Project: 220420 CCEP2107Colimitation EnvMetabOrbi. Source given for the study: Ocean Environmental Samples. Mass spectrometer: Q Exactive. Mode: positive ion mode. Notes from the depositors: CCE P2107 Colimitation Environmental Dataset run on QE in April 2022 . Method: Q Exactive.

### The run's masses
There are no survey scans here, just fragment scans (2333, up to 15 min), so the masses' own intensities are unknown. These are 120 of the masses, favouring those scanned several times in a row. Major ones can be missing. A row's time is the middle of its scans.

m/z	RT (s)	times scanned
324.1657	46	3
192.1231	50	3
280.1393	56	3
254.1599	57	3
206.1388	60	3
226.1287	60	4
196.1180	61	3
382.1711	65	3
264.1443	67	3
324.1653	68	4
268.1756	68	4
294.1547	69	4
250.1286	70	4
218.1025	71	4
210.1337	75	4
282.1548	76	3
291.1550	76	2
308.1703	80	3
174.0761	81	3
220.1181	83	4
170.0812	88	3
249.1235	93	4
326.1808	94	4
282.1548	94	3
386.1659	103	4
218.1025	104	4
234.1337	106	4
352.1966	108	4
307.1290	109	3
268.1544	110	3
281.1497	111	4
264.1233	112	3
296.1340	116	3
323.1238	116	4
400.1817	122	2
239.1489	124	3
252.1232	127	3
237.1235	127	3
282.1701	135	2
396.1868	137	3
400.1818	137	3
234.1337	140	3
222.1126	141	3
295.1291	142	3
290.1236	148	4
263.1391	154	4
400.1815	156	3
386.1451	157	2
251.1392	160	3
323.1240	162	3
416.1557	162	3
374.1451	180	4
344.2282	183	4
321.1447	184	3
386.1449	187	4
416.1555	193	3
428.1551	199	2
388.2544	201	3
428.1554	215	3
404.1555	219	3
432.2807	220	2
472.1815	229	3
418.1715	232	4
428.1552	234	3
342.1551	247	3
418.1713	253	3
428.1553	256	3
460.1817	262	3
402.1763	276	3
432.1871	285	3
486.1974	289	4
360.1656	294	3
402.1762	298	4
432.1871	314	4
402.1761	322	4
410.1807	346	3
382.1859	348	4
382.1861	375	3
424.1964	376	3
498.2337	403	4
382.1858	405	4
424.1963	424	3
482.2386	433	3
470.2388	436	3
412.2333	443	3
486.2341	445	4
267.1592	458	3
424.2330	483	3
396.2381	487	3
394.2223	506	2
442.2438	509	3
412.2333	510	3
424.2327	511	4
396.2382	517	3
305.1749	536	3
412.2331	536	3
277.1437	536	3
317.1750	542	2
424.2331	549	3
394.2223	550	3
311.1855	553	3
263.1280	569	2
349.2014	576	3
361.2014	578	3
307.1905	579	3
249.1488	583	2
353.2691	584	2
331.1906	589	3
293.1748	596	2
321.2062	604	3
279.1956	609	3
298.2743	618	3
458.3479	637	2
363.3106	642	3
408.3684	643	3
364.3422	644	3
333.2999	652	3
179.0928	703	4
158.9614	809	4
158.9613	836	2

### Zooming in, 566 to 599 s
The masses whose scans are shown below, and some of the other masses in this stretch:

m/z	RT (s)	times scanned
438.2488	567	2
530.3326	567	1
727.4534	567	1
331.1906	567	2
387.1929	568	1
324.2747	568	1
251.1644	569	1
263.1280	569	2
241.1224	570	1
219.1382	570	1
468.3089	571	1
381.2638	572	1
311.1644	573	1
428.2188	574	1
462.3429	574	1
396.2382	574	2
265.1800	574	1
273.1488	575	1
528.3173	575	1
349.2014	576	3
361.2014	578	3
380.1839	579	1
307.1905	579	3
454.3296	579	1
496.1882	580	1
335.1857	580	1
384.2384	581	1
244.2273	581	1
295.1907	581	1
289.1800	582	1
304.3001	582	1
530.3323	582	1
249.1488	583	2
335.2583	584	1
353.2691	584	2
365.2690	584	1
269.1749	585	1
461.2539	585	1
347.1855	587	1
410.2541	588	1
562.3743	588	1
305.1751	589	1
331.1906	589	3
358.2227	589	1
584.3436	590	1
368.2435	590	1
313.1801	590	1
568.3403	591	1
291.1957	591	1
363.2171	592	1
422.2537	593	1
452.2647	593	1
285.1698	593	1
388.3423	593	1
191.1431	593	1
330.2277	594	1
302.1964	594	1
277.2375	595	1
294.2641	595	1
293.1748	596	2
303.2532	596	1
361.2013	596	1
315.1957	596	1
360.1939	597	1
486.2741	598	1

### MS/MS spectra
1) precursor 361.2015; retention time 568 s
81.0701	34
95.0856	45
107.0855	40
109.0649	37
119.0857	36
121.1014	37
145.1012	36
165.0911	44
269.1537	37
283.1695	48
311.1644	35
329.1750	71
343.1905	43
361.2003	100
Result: Composition C21H29O5+; not identified further. Estimated probability 1.00.
Peak assignments: 361.2003 = C21H29O5+ (precursor); 343.1905 = C21H27O4+ loss of H2O; 329.1750 = C20H25O4+ loss of CH4O; 311.1644 = C20H23O3+; 283.1695 = C19H23O2+ loss of C2H6O3; 269.1537 = C18H21O2+ loss of C3H8O3; 165.0911 = C10H13O2+; 145.1012 = C11H13+; 121.1014 = C9H13+; 119.0857 = C9H11+; 109.0649 = C7H9O+; 107.0855 = C8H11+; 95.0856 = C7H11+; 81.0701 = C6H9+

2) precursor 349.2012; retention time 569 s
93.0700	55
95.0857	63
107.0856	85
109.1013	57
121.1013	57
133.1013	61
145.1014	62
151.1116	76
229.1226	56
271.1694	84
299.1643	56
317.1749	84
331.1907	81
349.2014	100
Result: Ion C20H29O5+, likely [M+H]+ of C20H28O5; structure open. Estimated probability 0.77.
Peak assignments: 349.2014 = C20H29O5+ (precursor); 331.1907 = C20H27O4+ loss of H2O; 317.1749 = C19H25O4+ loss of CH4O; 299.1643 = C19H23O3+; 271.1694 = C18H23O2+ loss of C2H6O3; 229.1226 = C15H17O2+; 151.1116 = C10H15O+; 145.1014 = C11H13+; 133.1013 = C10H13+; 121.1013 = C9H13+; 109.1013 = C8H13+; 107.0856 = C8H11+; 95.0857 = C7H11+; 93.0700 = C7H9+

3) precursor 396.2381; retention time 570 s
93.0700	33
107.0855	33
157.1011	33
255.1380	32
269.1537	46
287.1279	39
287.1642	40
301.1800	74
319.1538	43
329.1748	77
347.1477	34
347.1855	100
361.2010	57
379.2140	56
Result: Ion C21H34NO6+, likely [M+NH4]+ of C21H30O6; structure open. Estimated probability 0.96.
Peak assignments: 361.2010 = C21H29O5+ loss of H2O + NH3; 347.1855 = C20H27O5+; 329.1748 = C20H25O4+; 319.1538 = C18H23O5+; 301.1800 = C19H25O3+; 287.1642 = C18H23O3+; 269.1537 = C18H21O2+; 157.1011 = C12H13+; 107.0855 = C8H11+; 93.0700 = C7H9+

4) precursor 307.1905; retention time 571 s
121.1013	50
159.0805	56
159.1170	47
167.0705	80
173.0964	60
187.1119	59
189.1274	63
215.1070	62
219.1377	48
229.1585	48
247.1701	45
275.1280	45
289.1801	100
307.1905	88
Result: Composition C18H27O4+; not identified further. Estimated probability 0.99.
Peak assignments: 307.1905 = C18H27O4+ (precursor); 289.1801 = C18H25O3+ loss of H2O; 247.1701 = C16H23O2+ loss of C2H4O2; 229.1585 = C16H21O+ loss of C2H6O3; 219.1377 = C14H19O2+ loss of C4H8O2; 189.1274 = C13H17O+; 187.1119 = C13H15O+; 173.0964 = C12H13O+; 167.0705 = C9H11O3+; 159.1170 = C12H15+; 159.0805 = C11H11O+; 121.1013 = C9H13+

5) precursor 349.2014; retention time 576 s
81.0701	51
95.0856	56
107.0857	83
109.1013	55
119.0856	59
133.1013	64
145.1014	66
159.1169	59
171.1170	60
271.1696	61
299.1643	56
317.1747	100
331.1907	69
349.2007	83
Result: Composition C20H29O5+; not identified further. Estimated probability 1.00.
Peak assignments: 349.2007 = C20H29O5+ (precursor); 331.1907 = C20H27O4+ loss of H2O; 317.1747 = C19H25O4+ loss of CH4O; 299.1643 = C19H23O3+; 271.1696 = C18H23O2+ loss of C2H6O3; 171.1170 = C13H15+; 159.1169 = C12H15+; 145.1014 = C11H13+; 133.1013 = C10H13+; 119.0856 = C9H11+; 109.1013 = C8H13+; 107.0857 = C8H11+; 95.0856 = C7H11+; 81.0701 = C6H9+

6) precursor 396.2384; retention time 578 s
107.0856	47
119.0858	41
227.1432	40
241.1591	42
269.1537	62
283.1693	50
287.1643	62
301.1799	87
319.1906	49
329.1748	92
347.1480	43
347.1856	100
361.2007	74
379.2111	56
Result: Ion C21H34NO6+, likely [M+NH4]+ of C21H30O6; structure open. Estimated probability 0.98.
Peak assignments: 379.2111 = C21H31O6+ loss of NH3; 361.2007 = C21H29O5+ loss of H2O + NH3; 347.1856 = C20H27O5+; 329.1748 = C20H25O4+; 319.1906 = C19H27O4+ loss of C2H7NO2; 301.1799 = C19H25O3+; 287.1643 = C18H23O3+; 283.1693 = C19H23O2+; 269.1537 = C18H21O2+; 119.0858 = C9H11+; 107.0856 = C8H11+

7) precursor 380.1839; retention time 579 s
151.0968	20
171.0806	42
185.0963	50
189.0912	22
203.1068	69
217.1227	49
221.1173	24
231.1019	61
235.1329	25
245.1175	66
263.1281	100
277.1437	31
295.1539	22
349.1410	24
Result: Likely calcium adduct ion: CaC14H32N2O7+. Estimated probability 0.52.

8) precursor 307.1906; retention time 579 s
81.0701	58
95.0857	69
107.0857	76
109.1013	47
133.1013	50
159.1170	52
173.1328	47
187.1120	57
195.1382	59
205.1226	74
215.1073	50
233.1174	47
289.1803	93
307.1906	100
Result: Composition C18H27O4+; not identified further. Estimated probability 0.99.
Peak assignments: 307.1906 = C18H27O4+ (precursor); 289.1803 = C18H25O3+ loss of H2O; 233.1174 = C14H17O3+ loss of C4H10O; 205.1226 = C13H17O2+; 195.1382 = C12H19O2+; 187.1120 = C13H15O+; 173.1328 = C13H17+; 159.1170 = C12H15+; 133.1013 = C10H13+; 109.1013 = C8H13+; 107.0857 = C8H11+; 95.0857 = C7H11+; 81.0701 = C6H9+

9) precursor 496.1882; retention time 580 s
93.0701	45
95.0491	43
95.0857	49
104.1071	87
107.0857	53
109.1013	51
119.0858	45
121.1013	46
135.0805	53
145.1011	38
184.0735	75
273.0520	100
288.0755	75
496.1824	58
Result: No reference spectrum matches. No confident formula. Fragments with one fitting formula: 145.1011 C11H13+, 135.0805 C9H11O+, 121.1013 C9H13+, 119.0858 C9H11+, 109.1013 C8H13+, 107.0857 C8H11+, 104.1071 C5H14NO+, 95.0857 C7H11+, 95.0491 C6H7O+, 93.0701 C7H9+. Often a marker: 104.1071 (choline); isomers are possible.

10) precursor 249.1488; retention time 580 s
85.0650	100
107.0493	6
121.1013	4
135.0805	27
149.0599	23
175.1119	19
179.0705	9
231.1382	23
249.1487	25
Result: Composition C15H21O3+; not identified further. Estimated probability 1.00.
Peak assignments: 249.1487 = C15H21O3+ (precursor); 231.1382 = C15H19O2+ loss of H2O; 179.0705 = C10H11O3+ loss of C5H10; 175.1119 = C12H15O+ loss of C3H6O2; 149.0599 = C9H9O2+; 135.0805 = C9H11O+; 121.1013 = C9H13+; 107.0493 = C7H7O+; 85.0650 = C5H9O+

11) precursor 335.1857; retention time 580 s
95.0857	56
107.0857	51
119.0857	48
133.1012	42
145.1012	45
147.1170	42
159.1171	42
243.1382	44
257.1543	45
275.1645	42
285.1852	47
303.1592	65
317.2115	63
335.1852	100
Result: Composition C19H27O5+; not identified further. Estimated probability 1.00.
Peak assignments: 335.1852 = C19H27O5+ (precursor); 303.1592 = C18H23O4+ loss of CH4O; 275.1645 = C17H23O3+ loss of C2H4O2; 257.1543 = C17H21O2+ loss of C2H6O3; 243.1382 = C16H19O2+ loss of C3H8O3; 159.1171 = C12H15+; 147.1170 = C11H15+; 145.1012 = C11H13+; 133.1012 = C10H13+; 119.0857 = C9H11+; 107.0857 = C8H11+; 95.0857 = C7H11+

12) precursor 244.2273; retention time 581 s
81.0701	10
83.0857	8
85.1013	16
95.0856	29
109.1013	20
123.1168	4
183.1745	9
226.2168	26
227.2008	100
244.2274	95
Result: [M+H]+ of C14H29NO2; a weak lead is N-lauroylethanolamine, CCCCCCCCCCCC(=O)NCCO or something close to it. Estimated probability 0.52.
Peak assignments: 244.2274 = C14H30NO2+ (precursor); 227.2008 = C14H27O2+ loss of NH3; 226.2168 = C14H28NO+ loss of H2O; 183.1745 = C12H23O+ loss of C2H7NO; 123.1168 = C9H15+; 109.1013 = C8H13+; 95.0856 = C7H11+; 85.1013 = C6H13+; 83.0857 = C6H11+; 81.0701 = C6H9+

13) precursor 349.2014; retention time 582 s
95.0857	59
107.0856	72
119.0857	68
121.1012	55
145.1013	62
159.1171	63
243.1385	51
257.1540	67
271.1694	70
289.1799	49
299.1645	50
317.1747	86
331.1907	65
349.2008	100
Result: Composition C20H29O5+; not identified further. Estimated probability 1.00.
Peak assignments: 349.2008 = C20H29O5+ (precursor); 331.1907 = C20H27O4+ loss of H2O; 317.1747 = C19H25O4+ loss of CH4O; 299.1645 = C19H23O3+; 289.1799 = C18H25O3+ loss of C2H4O2; 271.1694 = C18H23O2+ loss of C2H6O3; 257.1540 = C17H21O2+ loss of C3H8O3; 243.1385 = C16H19O2+; 159.1171 = C12H15+; 145.1013 = C11H13+; 121.1012 = C9H13+; 119.0857 = C9H11+; 107.0856 = C8H11+; 95.0857 = C7H11+

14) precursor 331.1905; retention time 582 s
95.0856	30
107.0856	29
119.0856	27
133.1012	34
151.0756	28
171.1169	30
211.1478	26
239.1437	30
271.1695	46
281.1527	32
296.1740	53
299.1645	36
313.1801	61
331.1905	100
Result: Composition C20H27O4+; not identified further. Estimated probability 1.00.
Peak assignments: 331.1905 = C20H27O4+ (precursor); 313.1801 = C20H25O3+ loss of H2O; 299.1645 = C19H23O3+ loss of CH4O; 271.1695 = C18H23O2+ loss of C2H4O2; 239.1437 = C17H19O+ loss of C3H8O3; 211.1478 = C16H19+; 171.1169 = C13H15+; 151.0756 = C9H11O2+; 133.1012 = C10H13+; 119.0856 = C9H11+; 107.0856 = C8H11+; 95.0856 = C7H11+

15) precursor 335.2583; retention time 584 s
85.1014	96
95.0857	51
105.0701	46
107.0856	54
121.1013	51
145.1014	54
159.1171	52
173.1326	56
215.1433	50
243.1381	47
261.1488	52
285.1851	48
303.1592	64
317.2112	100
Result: Ion C21H35O3+, likely [M+H]+ of C21H34O3; structure open. A better scan would help confirm this. Estimated probability 0.77.
Peak assignments: 173.1326 = C13H17+; 159.1171 = C12H15+; 145.1014 = C11H13+; 121.1013 = C9H13+; 107.0856 = C8H11+; 105.0701 = C8H9+; 95.0857 = C7H11+; 85.1014 = C6H13+

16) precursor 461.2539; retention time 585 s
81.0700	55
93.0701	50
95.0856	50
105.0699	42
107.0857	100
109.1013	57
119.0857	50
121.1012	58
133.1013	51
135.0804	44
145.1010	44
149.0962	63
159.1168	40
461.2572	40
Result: Composition C26H37O7+; not identified further. Estimated probability 1.00.
Peak assignments: 461.2572 = C26H37O7+ (precursor); 159.1168 = C12H15+; 149.0962 = C10H13O+; 145.1010 = C11H13+; 135.0804 = C9H11O+; 133.1013 = C10H13+; 121.1012 = C9H13+; 119.0857 = C9H11+; 109.1013 = C8H13+; 107.0857 = C8H11+; 105.0699 = C8H9+; 95.0856 = C7H11+; 93.0701 = C7H9+; 81.0700 = C6H9+

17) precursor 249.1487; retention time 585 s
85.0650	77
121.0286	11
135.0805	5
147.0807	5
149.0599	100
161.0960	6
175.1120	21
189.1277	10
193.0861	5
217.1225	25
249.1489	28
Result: Composition C15H21O3+; not identified further. Estimated probability 1.00.
Peak assignments: 249.1489 = C15H21O3+ (precursor); 217.1225 = C14H17O2+ loss of CH4O; 193.0861 = C11H13O3+ loss of C4H8; 189.1277 = C13H17O+ loss of C2H4O2; 175.1120 = C12H15O+ loss of C3H6O2; 161.0960 = C11H13O+ loss of C4H8O2; 149.0599 = C9H9O2+; 147.0807 = C10H11O+; 135.0805 = C9H11O+; 121.0286 = C7H5O2+; 85.0650 = C5H9O+

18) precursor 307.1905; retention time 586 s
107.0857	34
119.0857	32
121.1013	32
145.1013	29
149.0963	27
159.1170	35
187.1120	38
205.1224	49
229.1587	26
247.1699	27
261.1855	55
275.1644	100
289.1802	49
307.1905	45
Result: Composition C18H27O4+; not identified further. Estimated probability 1.00.
Peak assignments: 307.1905 = C18H27O4+ (precursor); 289.1802 = C18H25O3+ loss of H2O; 275.1644 = C17H23O3+ loss of CH4O; 261.1855 = C17H25O2+ loss of CH2O2; 247.1699 = C16H23O2+ loss of C2H4O2; 229.1587 = C16H21O+ loss of C2H6O3; 205.1224 = C13H17O2+; 187.1120 = C13H15O+; 159.1170 = C12H15+; 149.0963 = C10H13O+; 145.1013 = C11H13+; 121.1013 = C9H13+; 119.0857 = C9H11+; 107.0857 = C8H11+

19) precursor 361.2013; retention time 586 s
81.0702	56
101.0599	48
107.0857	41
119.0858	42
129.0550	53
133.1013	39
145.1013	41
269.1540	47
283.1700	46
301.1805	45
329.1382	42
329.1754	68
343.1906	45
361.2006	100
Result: This mass peaks at the same time as that of scan 3, and together they fit one molecule, C21H30O6, as [M+NH4]+ there and [M+H-H2O]+ here. So this ion is probably C21H29O5+.
Peak assignments: 361.2006 = C21H29O5+ (precursor); 343.1906 = C21H27O4+ loss of H2O; 329.1754 = C20H25O4+ loss of CH4O; 301.1805 = C19H25O3+ loss of C2H4O2; 283.1700 = C19H23O2+ loss of C2H6O3; 269.1540 = C18H21O2+ loss of C3H8O3; 145.1013 = C11H13+; 133.1013 = C10H13+; 129.0550 = C6H9O3+; 119.0858 = C9H11+; 107.0857 = C8H11+; 101.0599 = C5H9O2+; 81.0702 = C6H9+

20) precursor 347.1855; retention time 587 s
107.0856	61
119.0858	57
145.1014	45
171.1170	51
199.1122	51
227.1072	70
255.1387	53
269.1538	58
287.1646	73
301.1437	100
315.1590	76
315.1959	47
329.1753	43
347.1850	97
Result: Composition C20H27O5+; not identified further. Estimated probability 0.99.
Peak assignments: 347.1850 = C20H27O5+ (precursor); 329.1753 = C20H25O4+ loss of H2O; 315.1590 = C19H23O4+ loss of CH4O; 301.1437 = C18H21O4+ loss of C2H6O; 287.1646 = C18H23O3+ loss of C2H4O2; 269.1538 = C18H21O2+ loss of C2H6O3; 255.1387 = C17H19O2+ loss of C3H8O3; 227.1072 = C15H15O2+; 199.1122 = C14H15O+; 171.1170 = C13H15+; 145.1014 = C11H13+; 119.0858 = C9H11+; 107.0856 = C8H11+

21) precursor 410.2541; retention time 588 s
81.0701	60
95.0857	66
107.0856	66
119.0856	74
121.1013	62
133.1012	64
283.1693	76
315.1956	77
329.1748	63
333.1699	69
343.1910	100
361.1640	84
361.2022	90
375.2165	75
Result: Ion C22H36NO6+, likely [M+NH4]+ of C22H32O6; structure open. Estimated probability 0.93.
Peak assignments: 375.2165 = C22H31O5+ loss of H2O + NH3; 361.2022 = C21H29O5+; 343.1910 = C21H27O4+; 333.1699 = C19H25O5+; 329.1748 = C20H25O4+; 315.1956 = C20H27O3+; 283.1693 = C19H23O2+; 133.1012 = C10H13+; 121.1013 = C9H13+; 119.0856 = C9H11+; 107.0856 = C8H11+; 95.0857 = C7H11+; 81.0701 = C6H9+

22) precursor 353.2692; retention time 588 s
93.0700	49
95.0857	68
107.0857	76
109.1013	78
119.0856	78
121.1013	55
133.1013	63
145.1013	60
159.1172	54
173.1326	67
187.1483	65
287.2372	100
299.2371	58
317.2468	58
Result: Ion C21H37O4+, likely [M+H]+ of C21H36O4; structure open. Estimated probability 0.94.
Peak assignments: 317.2468 = C21H33O2+ loss of 2 H2O; 299.2371 = C21H31O+ loss of 3 H2O; 287.2372 = C20H31O+; 187.1483 = C14H19+; 173.1326 = C13H17+; 159.1172 = C12H15+; 145.1013 = C11H13+; 133.1013 = C10H13+; 121.1013 = C9H13+; 119.0856 = C9H11+; 109.1013 = C8H13+; 107.0857 = C8H11+; 95.0857 = C7H11+; 93.0700 = C7H9+

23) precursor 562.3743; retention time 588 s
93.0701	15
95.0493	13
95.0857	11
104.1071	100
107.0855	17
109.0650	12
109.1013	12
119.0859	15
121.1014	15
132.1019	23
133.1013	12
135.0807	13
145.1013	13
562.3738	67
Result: Best ion formula, uncertain: C32H52NO7+. Estimated probability 0.81.
Peak assignments: 562.3738 = C32H52NO7+ (precursor); 145.1013 = C11H13+; 135.0807 = C9H11O+; 133.1013 = C10H13+; 132.1019 = C6H14NO2+; 121.1014 = C9H13+; 119.0859 = C9H11+; 109.1013 = C8H13+; 109.0650 = C7H9O+; 107.0855 = C8H11+; 104.1071 = C5H14NO+; 95.0857 = C7H11+; 95.0493 = C6H7O+; 93.0701 = C7H9+

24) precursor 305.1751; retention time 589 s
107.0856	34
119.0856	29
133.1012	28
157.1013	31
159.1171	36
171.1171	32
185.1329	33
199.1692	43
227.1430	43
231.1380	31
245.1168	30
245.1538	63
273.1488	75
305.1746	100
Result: Composition C18H25O4+; not identified further. Estimated probability 1.00.
Peak assignments: 305.1746 = C18H25O4+ (precursor); 273.1488 = C17H21O3+ loss of CH4O; 245.1538 = C16H21O2+ loss of C2H4O2; 245.1168 = C15H17O3+ loss of C3H8O; 231.1380 = C15H19O2+ loss of C3H6O2; 227.1430 = C16H19O+ loss of C2H6O3; 185.1329 = C14H17+; 171.1171 = C13H15+; 159.1171 = C12H15+; 157.1013 = C12H13+; 133.1012 = C10H13+; 119.0856 = C9H11+; 107.0856 = C8H11+

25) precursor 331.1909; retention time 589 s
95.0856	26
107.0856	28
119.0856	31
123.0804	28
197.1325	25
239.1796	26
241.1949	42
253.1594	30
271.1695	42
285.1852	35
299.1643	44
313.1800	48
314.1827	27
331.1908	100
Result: Composition C20H27O4+; not identified further. Estimated probability 1.00.
Peak assignments: 331.1908 = C20H27O4+ (precursor); 313.1800 = C20H25O3+ loss of H2O; 299.1643 = C19H23O3+ loss of CH4O; 285.1852 = C19H25O2+ loss of CH2O2; 271.1695 = C18H23O2+ loss of C2H4O2; 253.1594 = C18H21O+ loss of C2H6O3; 241.1949 = C18H25+ loss of C2H2O4; 239.1796 = C18H23+ loss of C2H4O4; 197.1325 = C15H17+; 123.0804 = C8H11O+; 119.0856 = C9H11+; 107.0856 = C8H11+; 95.0856 = C7H11+

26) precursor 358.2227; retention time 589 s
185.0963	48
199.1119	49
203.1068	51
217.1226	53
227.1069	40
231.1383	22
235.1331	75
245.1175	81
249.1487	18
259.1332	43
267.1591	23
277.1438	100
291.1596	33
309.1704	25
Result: Ion C18H32NO6+, likely [M+NH4]+ of C18H28O6; structure open. Estimated probability 0.99.
Peak assignments: 309.1704 = C17H25O5+; 291.1596 = C17H23O4+; 277.1438 = C16H21O4+; 267.1591 = C15H23O4+ loss of C3H9NO2; 259.1332 = C16H19O3+; 249.1487 = C15H21O3+; 245.1175 = C15H17O3+; 231.1383 = C15H19O2+; 227.1069 = C15H15O2+; 185.0963 = C13H13O+

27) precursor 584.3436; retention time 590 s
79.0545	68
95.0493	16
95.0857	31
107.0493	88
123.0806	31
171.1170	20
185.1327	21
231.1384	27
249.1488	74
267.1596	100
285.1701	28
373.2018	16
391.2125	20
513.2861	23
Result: Ion C30H50NO10+, likely [M+NH4]+ of C30H46O10; structure open. Estimated probability 0.98.
Peak assignments: 513.2861 = C30H41O7+; 391.2125 = C22H31O6+; 285.1701 = C15H25O5+; 267.1596 = C15H23O4+; 249.1488 = C15H21O3+; 231.1384 = C15H19O2+; 185.1327 = C14H17+; 171.1170 = C13H15+; 123.0806 = C8H11O+; 107.0493 = C7H7O+; 95.0857 = C7H11+; 95.0493 = C6H7O+; 79.0545 = C6H7+

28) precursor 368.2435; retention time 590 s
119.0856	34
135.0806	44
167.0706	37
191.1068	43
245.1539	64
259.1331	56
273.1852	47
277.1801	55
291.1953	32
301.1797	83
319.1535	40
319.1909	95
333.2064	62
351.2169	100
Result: Ion C20H34NO5+, likely [M+NH4]+ of C20H30O5; structure open. Estimated probability 0.99.
Peak assignments: 351.2169 = C20H31O5+ loss of NH3; 333.2064 = C20H29O4+ loss of H2O + NH3; 319.1909 = C19H27O4+; 301.1797 = C19H25O3+; 291.1953 = C18H27O3+ loss of C2H7NO2; 277.1801 = C17H25O3+ loss of C3H9NO2; 273.1852 = C18H25O2+; 191.1068 = C12H15O2+; 167.0706 = C9H11O3+; 135.0806 = C9H11O+; 119.0856 = C9H11+

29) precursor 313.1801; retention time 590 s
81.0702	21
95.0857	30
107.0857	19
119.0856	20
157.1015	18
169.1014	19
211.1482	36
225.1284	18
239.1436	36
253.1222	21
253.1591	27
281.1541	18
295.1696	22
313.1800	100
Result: Composition C20H25O3+; not identified further. Estimated probability 1.00.
Peak assignments: 313.1800 = C20H25O3+ (precursor); 295.1696 = C20H23O2+ loss of H2O; 281.1541 = C19H21O2+ loss of CH4O; 253.1591 = C18H21O+ loss of C2H4O2; 253.1222 = C17H17O2+ loss of C3H8O; 239.1436 = C17H19O+ loss of C3H6O2; 225.1284 = C16H17O+ loss of C4H8O2; 211.1482 = C16H19+; 169.1014 = C13H13+; 157.1015 = C12H13+; 119.0856 = C9H11+; 107.0857 = C8H11+; 95.0857 = C7H11+; 81.0702 = C6H9+

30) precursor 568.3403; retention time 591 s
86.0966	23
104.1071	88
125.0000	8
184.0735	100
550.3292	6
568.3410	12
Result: [M+H]+ of LPC 22:6, C30H50NO7P (rule-based lipid annotation). The chain is known only by its carbons and double bonds.
Peak assignments: 568.3410 = C30H51NO7P+ (precursor); 550.3292 = C30H49NO6P+ loss of H2O; 184.0735 = C5H15NO4P+; 125.0000 = C2H6O4P+; 104.1071 = C5H14NO+; 86.0966 = C5H12N+

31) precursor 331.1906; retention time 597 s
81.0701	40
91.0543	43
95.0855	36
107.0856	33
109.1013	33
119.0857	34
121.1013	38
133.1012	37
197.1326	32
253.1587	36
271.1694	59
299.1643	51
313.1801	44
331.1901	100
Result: Composition C20H27O4+; not identified further. Estimated probability 1.00.
Peak assignments: 331.1901 = C20H27O4+ (precursor); 313.1801 = C20H25O3+ loss of H2O; 299.1643 = C19H23O3+ loss of CH4O; 271.1694 = C18H23O2+ loss of C2H4O2; 253.1587 = C18H21O+ loss of C2H6O3; 197.1326 = C15H17+; 133.1012 = C10H13+; 121.1013 = C9H13+; 119.0857 = C9H11+; 109.1013 = C8H13+; 107.0856 = C8H11+; 95.0855 = C7H11+; 91.0543 = C7H7+; 81.0701 = C6H9+

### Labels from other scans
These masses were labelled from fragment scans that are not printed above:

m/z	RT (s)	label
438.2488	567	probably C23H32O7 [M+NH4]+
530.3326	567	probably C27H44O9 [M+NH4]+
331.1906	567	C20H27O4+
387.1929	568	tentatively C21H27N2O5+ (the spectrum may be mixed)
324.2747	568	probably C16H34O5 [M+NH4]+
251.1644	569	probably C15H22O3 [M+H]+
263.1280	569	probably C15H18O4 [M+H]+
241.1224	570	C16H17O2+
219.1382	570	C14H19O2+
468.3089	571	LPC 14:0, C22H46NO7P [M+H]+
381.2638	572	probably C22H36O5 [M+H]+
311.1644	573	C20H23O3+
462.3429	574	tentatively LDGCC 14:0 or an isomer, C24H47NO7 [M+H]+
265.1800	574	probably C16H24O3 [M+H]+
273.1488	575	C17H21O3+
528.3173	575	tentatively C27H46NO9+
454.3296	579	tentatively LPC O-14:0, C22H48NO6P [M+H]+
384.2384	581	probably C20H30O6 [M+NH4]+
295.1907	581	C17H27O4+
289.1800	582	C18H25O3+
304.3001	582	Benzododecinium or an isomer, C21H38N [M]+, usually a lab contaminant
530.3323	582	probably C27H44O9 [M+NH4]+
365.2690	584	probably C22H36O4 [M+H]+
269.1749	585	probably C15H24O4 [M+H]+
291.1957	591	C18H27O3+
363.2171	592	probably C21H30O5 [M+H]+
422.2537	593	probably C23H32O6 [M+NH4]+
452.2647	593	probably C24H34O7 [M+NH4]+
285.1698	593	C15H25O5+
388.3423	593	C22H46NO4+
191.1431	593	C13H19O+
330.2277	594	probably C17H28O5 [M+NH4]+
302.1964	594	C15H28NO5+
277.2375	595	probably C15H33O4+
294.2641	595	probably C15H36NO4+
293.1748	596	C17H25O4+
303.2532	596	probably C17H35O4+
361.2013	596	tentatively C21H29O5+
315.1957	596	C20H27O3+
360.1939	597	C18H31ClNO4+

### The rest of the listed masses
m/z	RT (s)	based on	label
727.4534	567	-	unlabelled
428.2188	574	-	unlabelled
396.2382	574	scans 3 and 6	probably C21H30O6 [M+NH4]+
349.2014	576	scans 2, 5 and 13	probably C20H28O5 [M+H]+
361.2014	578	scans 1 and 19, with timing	probably [M+H-H2O]+ of the molecule that gives 396.2382 (C21H30O6)
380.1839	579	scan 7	probably a calcium adduct ion
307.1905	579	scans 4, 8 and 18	C18H27O4+
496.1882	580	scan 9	unlabelled
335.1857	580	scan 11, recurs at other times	C19H27O5+ (perhaps background, or a peak's tail)
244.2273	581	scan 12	tentatively N-lauroylethanolamine or an isomer, C14H29NO2 [M+H]+
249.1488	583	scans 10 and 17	C15H21O3+
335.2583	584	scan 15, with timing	probably [M+H-H2O]+ of the molecule that gives 353.2691 (C21H36O4)
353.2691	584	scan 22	probably C21H36O4 [M+H]+
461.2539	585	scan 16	C26H37O7+
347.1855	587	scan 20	C20H27O5+
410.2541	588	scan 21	probably C22H32O6 [M+NH4]+
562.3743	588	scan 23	tentatively C32H52NO7+
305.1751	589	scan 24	C18H25O4+
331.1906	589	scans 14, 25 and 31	C20H27O4+
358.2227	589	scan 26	probably C18H28O6 [M+NH4]+
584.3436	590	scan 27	probably C30H46O10 [M+NH4]+
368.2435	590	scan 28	probably C20H30O5 [M+NH4]+
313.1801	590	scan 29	C20H25O3+
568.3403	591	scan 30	LPC 22:6, C30H50NO7P [M+H]+
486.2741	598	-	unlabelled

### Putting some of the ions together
- At 574 s, 2 masses probably come from one molecule, C21H30O6: 396.2382 [M+NH4]+ and 361.2014 [M+H-H2O]+.
- At 584 s, 2 masses probably come from one molecule, C21H36O4: 353.2691 [M+H]+ and 335.2583 [M+H-H2O]+.